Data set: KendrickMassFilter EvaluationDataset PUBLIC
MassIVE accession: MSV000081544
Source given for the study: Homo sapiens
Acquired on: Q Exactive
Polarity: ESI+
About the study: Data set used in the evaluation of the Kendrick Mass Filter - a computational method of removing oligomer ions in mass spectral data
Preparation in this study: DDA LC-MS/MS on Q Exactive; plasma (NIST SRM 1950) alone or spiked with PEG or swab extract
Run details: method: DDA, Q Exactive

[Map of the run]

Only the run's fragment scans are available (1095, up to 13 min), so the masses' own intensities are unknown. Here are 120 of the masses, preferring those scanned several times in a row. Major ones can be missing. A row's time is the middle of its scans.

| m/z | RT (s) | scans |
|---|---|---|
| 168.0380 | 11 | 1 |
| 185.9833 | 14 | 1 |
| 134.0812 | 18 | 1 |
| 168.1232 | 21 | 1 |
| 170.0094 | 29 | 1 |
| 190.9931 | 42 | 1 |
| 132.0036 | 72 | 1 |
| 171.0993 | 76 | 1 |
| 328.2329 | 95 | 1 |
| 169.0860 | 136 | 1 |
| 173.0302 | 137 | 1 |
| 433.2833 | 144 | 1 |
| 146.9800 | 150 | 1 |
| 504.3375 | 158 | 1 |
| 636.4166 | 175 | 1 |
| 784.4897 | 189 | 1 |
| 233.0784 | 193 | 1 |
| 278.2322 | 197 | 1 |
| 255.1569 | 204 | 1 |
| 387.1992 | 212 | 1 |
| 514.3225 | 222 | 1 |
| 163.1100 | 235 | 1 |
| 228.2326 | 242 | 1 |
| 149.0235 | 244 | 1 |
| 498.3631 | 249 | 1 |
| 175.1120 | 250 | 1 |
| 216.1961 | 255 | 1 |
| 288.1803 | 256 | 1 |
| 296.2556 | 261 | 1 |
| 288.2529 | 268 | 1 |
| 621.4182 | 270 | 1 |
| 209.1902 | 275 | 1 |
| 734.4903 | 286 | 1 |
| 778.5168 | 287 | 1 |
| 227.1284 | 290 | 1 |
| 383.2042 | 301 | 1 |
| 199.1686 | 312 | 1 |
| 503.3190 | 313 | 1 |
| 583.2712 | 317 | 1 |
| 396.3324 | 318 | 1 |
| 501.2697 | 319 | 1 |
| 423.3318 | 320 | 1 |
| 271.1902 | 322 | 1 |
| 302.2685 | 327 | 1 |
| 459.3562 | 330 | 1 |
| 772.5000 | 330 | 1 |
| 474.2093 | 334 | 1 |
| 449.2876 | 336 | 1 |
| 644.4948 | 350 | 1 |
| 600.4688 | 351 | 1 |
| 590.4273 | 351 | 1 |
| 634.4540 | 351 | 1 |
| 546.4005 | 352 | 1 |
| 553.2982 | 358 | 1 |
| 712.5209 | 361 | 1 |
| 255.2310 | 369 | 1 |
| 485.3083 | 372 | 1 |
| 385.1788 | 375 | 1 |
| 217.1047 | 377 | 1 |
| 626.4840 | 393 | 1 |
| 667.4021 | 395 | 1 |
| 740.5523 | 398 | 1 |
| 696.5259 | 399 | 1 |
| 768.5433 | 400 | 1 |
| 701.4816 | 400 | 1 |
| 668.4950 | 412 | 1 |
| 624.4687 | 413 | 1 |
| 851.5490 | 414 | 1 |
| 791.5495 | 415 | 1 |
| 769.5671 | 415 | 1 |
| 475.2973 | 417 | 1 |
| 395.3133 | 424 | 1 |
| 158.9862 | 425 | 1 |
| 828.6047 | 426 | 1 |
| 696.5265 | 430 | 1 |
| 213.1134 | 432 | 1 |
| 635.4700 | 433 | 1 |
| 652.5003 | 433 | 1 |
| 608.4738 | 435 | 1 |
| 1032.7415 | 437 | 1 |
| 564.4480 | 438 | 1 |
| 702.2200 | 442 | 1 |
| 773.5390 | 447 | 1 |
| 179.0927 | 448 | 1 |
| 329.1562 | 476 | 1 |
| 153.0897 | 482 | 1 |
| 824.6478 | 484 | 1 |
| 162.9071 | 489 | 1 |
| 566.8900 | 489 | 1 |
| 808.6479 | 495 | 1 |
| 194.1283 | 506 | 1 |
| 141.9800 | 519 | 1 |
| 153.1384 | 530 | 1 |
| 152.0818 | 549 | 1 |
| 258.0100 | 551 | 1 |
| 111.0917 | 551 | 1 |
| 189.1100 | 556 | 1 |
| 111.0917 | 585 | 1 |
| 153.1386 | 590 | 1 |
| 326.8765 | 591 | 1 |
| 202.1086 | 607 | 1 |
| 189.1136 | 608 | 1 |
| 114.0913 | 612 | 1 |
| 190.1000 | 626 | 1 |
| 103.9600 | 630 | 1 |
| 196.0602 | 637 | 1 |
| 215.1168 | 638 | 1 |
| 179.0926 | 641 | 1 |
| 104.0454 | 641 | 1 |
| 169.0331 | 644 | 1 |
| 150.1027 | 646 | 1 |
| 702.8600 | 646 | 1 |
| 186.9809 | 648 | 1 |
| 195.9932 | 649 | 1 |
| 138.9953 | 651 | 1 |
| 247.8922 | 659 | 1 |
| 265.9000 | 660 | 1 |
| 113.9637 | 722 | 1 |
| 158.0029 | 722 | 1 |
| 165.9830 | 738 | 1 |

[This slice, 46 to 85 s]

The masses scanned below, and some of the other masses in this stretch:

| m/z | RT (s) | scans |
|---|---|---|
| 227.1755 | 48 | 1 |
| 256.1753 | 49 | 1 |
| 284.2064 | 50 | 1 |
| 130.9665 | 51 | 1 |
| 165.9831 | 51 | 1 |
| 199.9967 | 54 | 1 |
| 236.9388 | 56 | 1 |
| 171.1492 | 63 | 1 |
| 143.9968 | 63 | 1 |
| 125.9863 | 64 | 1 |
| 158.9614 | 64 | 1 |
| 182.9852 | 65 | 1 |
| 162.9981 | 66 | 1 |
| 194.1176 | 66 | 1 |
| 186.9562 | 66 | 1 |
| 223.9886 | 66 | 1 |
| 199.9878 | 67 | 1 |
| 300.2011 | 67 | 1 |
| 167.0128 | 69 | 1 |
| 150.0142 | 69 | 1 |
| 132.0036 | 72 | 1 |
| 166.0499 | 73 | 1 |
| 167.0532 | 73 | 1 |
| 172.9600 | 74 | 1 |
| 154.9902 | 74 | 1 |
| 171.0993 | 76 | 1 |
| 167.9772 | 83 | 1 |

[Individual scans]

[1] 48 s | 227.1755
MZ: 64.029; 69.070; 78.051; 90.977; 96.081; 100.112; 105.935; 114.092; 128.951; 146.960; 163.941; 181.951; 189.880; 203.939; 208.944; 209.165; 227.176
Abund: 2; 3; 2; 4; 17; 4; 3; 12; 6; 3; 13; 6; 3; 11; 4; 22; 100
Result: Best ion formula, uncertain: C12H23N2O2+.
Annotated peaks:
  227.176 C12H23N2O2+ (precursor)
  209.165 C12H21N2O+ (H2O lost)
  114.092 C6H12NO+ (C6H11NO lost)
  100.112 C6H14N+ (C6H9NO2 lost)
  96.081 C6H10N+ (C6H13NO2 lost)
  69.070 C5H9+ (C7H14N2O2 lost)

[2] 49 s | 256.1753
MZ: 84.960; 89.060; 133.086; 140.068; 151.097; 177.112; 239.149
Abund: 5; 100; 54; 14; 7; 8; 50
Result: Likely pentaethylene glycol, OCCOCCOCCOCCOCCO (C10H22O6, [M+NH4]+). Class: Organooxygen compounds.
Annotated peaks:
  239.149 C10H23O6+ (NH3 lost)
  177.112 C8H17O4+ from *CCOCCOCCOCCO
  151.097 C6H15O4+ from *OCCOCCOCCO
  133.086 C6H13O3+ from *CCOCCOCCO
  89.060 C4H9O2+ from *CCOCCO
Structure candidates for C10H22O6 [M+NH4]+, most likely first:
  pentaethylene glycol, OCCOCCOCCOCCOCCO, p=0.90
  other, p=0.10

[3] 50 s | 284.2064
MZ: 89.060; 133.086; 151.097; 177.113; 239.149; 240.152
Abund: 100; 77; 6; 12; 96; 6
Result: Likely formula C12H26O6 ([M+NH4]+, ion C12H30NO6+). Class: Organooxygen compounds.
Annotated peaks:
  239.149 C10H23O6+ (C2H7N lost)
  151.097 C6H15O4+ (C6H15NO2 lost)
  133.086 C6H13O3+
  89.060 C4H9O2+
Structure candidates for C12H26O6 [M+NH4]+, most likely first:
  3,6,9,12,15-Pentaoxaheptadecan-1-ol, CCOCCOCCOCCOCCOCCO, p=0.40
  other, p=0.60

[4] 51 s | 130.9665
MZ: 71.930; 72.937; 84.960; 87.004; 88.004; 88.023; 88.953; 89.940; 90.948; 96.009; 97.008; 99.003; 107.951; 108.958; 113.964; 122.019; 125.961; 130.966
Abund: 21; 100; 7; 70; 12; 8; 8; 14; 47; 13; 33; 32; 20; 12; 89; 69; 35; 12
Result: Probably not a sample metabolite as such: iron adduct ion, FeC2H5NO2+.

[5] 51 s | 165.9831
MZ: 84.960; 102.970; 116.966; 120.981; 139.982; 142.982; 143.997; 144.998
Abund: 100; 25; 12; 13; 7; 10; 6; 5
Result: Likely inorganic or metal-containing ion.

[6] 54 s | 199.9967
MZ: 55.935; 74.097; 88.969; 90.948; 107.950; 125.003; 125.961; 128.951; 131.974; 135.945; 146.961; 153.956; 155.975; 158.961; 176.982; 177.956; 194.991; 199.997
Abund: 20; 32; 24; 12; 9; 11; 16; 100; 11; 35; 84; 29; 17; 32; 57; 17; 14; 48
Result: Likely inorganic or metal-containing ion.

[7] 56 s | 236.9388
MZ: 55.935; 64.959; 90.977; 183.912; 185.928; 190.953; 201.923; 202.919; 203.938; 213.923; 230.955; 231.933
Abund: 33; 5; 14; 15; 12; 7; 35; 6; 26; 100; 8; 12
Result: Likely inorganic or metal-containing ion.

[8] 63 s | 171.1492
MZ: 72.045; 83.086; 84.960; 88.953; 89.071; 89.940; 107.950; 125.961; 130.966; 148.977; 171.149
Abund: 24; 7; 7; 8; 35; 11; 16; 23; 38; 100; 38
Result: Best ion formula, uncertain: C9H19N2O+. Some main peaks are unassigned, so the spectrum may be mixed.

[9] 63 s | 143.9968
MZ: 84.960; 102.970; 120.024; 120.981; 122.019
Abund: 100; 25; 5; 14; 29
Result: Likely inorganic or metal-containing ion.

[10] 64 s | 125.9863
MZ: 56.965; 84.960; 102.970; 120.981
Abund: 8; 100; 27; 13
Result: Probably not a sample metabolite as such: calcium adduct ion, CaC3H4NO2+.

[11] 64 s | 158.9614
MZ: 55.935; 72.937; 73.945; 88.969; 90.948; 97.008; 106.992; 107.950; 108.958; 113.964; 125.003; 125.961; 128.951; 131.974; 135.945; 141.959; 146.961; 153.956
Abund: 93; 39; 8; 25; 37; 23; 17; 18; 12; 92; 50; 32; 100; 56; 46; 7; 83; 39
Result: Likely salt cluster ion.

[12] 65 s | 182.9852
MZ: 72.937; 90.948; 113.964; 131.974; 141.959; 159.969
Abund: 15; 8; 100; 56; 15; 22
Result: Likely inorganic or metal-containing ion.

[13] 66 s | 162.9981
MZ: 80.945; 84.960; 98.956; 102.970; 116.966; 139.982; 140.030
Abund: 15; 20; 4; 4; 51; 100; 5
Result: Likely inorganic or metal-containing ion.

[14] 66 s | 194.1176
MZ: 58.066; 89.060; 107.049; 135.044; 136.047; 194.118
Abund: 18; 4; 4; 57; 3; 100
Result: Tentatively (4-carboxyphenyl)methyl-trimethylazanium, C[N+](C)(C)Cc1ccc(C(=O)O)cc1 or a related isomer (C11H16NO2, [M]+).
Annotated peaks:
  194.118 C11H16NO2+ (precursor)
  135.044 C8H7O2+ (C3H9N lost)
  107.049 C7H7O+ (C4H9NO lost)
  58.066 C3H8N+ (C8H8O2 lost)
Structure candidates for C11H16NO2 [M]+, most likely first:
  (4-carboxyphenyl)methyl-trimethylazanium, C[N+](C)(C)Cc1ccc(C(=O)O)cc1, p=0.34
  (3-carboxyphenyl)methyl-trimethylazanium, C[N+](C)(C)Cc1cccc(C(=O)O)c1, p=0.06
  other, p=0.60

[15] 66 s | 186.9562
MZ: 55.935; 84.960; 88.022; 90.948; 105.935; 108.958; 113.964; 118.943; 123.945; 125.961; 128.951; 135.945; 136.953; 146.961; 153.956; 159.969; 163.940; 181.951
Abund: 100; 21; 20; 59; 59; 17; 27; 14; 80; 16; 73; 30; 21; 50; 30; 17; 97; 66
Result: Likely inorganic or metal-containing ion.

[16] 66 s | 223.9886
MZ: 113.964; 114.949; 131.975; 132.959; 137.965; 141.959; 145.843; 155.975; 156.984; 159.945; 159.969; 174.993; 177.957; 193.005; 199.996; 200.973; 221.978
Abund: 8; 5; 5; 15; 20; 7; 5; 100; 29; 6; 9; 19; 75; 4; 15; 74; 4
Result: Likely inorganic or metal-containing ion.

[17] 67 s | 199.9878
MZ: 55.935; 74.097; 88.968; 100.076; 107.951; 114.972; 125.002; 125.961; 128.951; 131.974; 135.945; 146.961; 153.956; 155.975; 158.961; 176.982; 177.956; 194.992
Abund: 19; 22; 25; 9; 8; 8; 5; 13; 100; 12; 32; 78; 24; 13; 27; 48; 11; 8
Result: Likely inorganic or metal-containing ion.

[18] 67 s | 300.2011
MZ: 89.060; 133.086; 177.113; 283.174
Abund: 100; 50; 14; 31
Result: [M+NH4]+ of C12H26O7: Hexaethylene glycol, OCCOCCOCCOCCOCCOCCO, or an isomer much like it. Class: Organooxygen compounds.
Annotated peaks:
  133.086 C6H13O3+
  89.060 C4H9O2+
Structure candidates for C12H26O7 [M+NH4]+, most likely first:
  Hexaethylene glycol, OCCOCCOCCOCCOCCOCCO, p=0.47
  other, p=0.53

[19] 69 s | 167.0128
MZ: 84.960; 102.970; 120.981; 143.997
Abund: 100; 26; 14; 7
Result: Likely inorganic or metal-containing ion.

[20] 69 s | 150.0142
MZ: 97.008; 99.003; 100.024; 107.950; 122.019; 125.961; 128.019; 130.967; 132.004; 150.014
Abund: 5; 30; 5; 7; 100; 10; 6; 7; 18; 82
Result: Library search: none. Formula: undetermined. Neutral losses: H2O to 132.004, CO to 122.019.

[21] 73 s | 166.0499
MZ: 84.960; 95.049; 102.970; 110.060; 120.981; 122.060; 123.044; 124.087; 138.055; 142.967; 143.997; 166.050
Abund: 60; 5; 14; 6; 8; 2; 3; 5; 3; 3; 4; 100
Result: Probably not a sample metabolite as such: calcium adduct ion, CaC2H12N3O3+.

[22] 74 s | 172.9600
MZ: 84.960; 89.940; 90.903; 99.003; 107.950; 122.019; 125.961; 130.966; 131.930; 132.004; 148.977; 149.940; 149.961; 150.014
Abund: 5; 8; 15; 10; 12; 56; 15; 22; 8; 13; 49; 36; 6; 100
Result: Likely inorganic or metal-containing ion.

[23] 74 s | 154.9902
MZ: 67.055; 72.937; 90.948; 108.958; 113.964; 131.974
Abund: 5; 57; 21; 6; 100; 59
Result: Likely inorganic or metal-containing ion.

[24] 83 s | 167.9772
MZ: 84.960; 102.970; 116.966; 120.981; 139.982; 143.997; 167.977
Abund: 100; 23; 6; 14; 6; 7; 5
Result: Likely inorganic or metal-containing ion.

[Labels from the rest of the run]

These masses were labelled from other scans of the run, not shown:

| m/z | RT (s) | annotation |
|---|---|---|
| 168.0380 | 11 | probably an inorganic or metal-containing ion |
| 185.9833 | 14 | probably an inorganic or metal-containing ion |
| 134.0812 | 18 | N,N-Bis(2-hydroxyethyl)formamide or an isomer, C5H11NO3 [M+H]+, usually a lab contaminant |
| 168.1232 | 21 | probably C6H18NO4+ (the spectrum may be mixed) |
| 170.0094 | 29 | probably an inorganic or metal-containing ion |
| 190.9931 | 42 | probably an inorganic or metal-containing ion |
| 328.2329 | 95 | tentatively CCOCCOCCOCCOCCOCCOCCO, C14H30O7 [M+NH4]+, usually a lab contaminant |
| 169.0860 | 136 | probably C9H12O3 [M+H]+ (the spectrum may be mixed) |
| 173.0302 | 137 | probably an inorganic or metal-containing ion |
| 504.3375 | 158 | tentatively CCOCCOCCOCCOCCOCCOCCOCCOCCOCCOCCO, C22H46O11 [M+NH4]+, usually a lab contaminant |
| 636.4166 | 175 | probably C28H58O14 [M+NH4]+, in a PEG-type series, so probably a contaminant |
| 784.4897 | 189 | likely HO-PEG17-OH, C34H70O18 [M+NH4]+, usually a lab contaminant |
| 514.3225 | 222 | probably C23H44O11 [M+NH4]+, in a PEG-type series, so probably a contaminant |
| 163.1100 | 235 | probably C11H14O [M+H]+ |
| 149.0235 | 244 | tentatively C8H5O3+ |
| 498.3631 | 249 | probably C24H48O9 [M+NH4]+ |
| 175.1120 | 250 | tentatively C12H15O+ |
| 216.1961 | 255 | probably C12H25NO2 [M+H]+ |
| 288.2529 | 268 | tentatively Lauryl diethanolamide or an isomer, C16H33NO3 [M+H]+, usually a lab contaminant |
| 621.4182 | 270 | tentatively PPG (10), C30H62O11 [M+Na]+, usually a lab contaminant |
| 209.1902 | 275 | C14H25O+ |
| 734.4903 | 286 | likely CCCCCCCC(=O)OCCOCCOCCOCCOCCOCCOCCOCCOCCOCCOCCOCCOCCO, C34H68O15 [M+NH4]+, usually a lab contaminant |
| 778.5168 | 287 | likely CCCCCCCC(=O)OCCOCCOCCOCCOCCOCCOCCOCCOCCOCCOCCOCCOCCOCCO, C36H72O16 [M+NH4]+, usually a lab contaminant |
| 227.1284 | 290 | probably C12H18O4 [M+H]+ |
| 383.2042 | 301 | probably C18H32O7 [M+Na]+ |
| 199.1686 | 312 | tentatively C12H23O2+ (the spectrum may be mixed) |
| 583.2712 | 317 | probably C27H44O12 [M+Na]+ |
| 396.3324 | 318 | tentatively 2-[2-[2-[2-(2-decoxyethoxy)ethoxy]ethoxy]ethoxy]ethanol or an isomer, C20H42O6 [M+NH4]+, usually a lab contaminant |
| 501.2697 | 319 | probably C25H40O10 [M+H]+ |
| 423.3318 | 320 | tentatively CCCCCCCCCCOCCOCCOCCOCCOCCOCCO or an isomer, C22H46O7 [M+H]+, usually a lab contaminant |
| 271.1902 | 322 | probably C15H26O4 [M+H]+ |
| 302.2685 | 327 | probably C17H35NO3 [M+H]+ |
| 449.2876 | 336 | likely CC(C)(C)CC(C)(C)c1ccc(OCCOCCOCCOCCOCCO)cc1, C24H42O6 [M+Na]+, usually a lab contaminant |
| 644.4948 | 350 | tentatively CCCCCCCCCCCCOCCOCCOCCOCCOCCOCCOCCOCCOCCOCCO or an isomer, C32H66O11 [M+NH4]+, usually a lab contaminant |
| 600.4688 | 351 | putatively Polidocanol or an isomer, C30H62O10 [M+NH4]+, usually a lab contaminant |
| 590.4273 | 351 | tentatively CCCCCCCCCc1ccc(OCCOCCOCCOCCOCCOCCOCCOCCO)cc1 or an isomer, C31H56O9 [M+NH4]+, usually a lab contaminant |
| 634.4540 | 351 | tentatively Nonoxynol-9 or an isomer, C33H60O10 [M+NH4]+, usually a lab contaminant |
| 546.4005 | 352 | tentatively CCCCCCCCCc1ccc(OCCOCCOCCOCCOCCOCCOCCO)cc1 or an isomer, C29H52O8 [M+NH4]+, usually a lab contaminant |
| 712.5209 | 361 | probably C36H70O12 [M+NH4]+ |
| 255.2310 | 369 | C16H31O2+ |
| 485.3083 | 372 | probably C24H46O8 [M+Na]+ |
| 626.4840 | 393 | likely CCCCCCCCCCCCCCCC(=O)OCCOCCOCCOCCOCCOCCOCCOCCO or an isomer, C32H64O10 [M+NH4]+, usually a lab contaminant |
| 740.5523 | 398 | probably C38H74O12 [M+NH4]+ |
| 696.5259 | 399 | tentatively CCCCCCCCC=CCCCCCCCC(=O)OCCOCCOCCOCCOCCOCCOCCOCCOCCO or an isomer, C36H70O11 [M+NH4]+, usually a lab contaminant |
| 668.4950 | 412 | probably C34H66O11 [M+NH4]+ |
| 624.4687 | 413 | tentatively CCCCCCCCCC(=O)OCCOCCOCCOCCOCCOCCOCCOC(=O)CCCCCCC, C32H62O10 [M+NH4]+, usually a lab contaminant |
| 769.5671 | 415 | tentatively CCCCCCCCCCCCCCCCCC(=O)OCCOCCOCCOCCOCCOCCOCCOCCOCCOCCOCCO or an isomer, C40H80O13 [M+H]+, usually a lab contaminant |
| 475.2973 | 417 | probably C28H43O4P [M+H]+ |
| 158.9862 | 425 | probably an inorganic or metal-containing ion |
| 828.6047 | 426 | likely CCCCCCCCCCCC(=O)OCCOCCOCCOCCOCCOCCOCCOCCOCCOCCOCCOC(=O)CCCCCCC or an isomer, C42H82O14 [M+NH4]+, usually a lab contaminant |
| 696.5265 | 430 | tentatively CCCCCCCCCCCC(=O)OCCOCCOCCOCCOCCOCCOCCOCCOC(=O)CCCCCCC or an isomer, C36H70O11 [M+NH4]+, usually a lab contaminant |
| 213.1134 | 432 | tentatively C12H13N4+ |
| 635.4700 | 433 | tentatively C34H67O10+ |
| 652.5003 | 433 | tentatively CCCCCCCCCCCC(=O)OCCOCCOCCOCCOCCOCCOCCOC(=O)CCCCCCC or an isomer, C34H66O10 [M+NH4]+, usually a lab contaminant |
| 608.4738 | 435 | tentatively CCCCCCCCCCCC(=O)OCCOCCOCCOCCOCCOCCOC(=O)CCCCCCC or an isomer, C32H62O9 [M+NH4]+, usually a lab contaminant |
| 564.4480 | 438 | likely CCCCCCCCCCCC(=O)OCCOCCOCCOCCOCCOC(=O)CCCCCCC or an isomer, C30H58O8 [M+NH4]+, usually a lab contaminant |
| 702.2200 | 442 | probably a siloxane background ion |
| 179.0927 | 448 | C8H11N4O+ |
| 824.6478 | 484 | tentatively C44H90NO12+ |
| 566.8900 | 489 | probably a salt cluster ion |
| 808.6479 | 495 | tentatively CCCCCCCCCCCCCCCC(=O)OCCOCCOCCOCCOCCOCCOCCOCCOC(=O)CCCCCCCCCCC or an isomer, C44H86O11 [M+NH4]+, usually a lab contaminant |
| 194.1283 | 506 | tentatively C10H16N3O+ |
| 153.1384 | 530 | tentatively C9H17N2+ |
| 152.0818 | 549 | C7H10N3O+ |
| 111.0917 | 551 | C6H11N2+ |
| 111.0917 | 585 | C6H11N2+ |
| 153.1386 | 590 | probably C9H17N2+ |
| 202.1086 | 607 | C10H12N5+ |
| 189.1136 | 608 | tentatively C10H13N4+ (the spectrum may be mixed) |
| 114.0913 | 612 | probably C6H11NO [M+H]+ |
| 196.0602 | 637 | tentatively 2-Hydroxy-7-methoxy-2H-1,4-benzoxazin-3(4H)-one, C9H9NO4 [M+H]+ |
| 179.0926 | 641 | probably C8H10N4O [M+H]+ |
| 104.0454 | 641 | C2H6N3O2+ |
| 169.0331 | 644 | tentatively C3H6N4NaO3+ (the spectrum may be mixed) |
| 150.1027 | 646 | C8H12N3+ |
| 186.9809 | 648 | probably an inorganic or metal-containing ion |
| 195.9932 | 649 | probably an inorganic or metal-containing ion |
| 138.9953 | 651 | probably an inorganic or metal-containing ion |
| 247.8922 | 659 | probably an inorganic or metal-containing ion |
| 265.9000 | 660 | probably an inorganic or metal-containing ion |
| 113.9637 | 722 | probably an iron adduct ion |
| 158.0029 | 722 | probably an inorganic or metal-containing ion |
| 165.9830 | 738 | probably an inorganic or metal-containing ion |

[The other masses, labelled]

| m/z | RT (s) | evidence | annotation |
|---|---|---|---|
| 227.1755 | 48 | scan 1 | tentatively C12H23N2O2+ |
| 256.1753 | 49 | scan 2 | likely pentaethylene glycol, C10H22O6 [M+NH4]+, usually a lab contaminant |
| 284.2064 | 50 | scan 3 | probably C12H26O6 [M+NH4]+ |
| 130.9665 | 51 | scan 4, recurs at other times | probably an iron adduct ion (perhaps background, or a peak's tail) |
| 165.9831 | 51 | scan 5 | probably an inorganic or metal-containing ion |
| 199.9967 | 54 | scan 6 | probably an inorganic or metal-containing ion |
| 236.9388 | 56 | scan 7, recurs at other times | probably an inorganic or metal-containing ion (perhaps background, or a peak's tail) |
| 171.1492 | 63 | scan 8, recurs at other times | tentatively C9H19N2O+ (the spectrum may be mixed) (perhaps background, or a peak's tail) |
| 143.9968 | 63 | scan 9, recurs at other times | probably an inorganic or metal-containing ion (perhaps background, or a peak's tail) |
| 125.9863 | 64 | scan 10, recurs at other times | probably a calcium adduct ion (perhaps background, or a peak's tail) |
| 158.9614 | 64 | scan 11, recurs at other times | probably a salt cluster ion (perhaps background, or a peak's tail) |
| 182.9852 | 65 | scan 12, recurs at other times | probably an inorganic or metal-containing ion (perhaps background, or a peak's tail) |
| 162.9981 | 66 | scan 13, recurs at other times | probably an inorganic or metal-containing ion (perhaps background, or a peak's tail) |
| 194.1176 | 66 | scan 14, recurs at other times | tentatively (4-carboxyphenyl)methyl-trimethylazanium or an isomer, C11H16NO2 [M]+, usually a lab contaminant (perhaps background, or a peak's tail) |
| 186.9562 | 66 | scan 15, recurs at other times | probably an inorganic or metal-containing ion (perhaps background, or a peak's tail) |
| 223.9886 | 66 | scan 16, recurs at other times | probably an inorganic or metal-containing ion (perhaps background, or a peak's tail) |
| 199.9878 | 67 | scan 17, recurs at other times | probably an inorganic or metal-containing ion (perhaps background, or a peak's tail) |
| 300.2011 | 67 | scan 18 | Hexaethylene glycol or an isomer, C12H26O7 [M+NH4]+, usually a lab contaminant |
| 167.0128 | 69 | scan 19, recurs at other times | probably an inorganic or metal-containing ion (perhaps background, or a peak's tail) |
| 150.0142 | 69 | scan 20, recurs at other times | unassigned (perhaps background, or a peak's tail) |
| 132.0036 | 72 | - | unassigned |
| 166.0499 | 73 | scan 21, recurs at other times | probably a calcium adduct ion (perhaps background, or a peak's tail) |
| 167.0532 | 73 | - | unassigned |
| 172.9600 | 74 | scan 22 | probably an inorganic or metal-containing ion |
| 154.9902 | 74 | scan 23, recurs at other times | probably an inorganic or metal-containing ion (perhaps background, or a peak's tail) |
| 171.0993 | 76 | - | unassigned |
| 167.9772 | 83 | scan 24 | probably an inorganic or metal-containing ion |
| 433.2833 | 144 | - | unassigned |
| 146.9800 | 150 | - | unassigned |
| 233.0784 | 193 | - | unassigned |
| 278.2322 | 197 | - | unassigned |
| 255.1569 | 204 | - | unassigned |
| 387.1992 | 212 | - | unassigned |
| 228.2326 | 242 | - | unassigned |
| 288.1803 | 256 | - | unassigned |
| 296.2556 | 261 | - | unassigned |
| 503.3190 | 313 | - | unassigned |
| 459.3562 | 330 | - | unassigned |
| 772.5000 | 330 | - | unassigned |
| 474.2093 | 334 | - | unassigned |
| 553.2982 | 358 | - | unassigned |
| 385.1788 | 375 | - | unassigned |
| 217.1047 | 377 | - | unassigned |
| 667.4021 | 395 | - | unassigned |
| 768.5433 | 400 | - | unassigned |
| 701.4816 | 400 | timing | probably [M+Na]+ of the molecule that gives 696.5259 (C36H70O11), usually a lab contaminant |
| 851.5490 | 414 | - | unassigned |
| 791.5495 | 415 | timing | probably [M+Na]+ of the molecule that gives 769.5671 (C40H80O13), usually a lab contaminant |
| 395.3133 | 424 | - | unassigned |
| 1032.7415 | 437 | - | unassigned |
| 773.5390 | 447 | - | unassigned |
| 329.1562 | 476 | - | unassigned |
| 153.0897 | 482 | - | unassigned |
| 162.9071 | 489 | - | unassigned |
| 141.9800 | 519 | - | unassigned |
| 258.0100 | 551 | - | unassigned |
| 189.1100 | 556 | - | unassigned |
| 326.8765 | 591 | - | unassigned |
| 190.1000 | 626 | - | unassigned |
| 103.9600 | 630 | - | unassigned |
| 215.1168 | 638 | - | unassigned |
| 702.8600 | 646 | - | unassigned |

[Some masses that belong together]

- At 399 s, 2 masses probably come from one molecule, tentatively CCCCCCCCC=CCCCCCCCC(=O)OCCOCCOCCOCCOCCOCCOCCOCCOCCO or an isomer (C36H70O11), usually a lab contaminant: 696.5259 [M+NH4]+ and 701.4816 [M+Na]+.
- At 415 s, 2 masses probably come from one molecule, tentatively CCCCCCCCCCCCCCCCCC(=O)OCCOCCOCCOCCOCCOCCOCCOCCOCCOCCOCCO or an isomer (C40H80O13), usually a lab contaminant: 769.5671 [M+H]+ and 791.5495 [M+Na]+.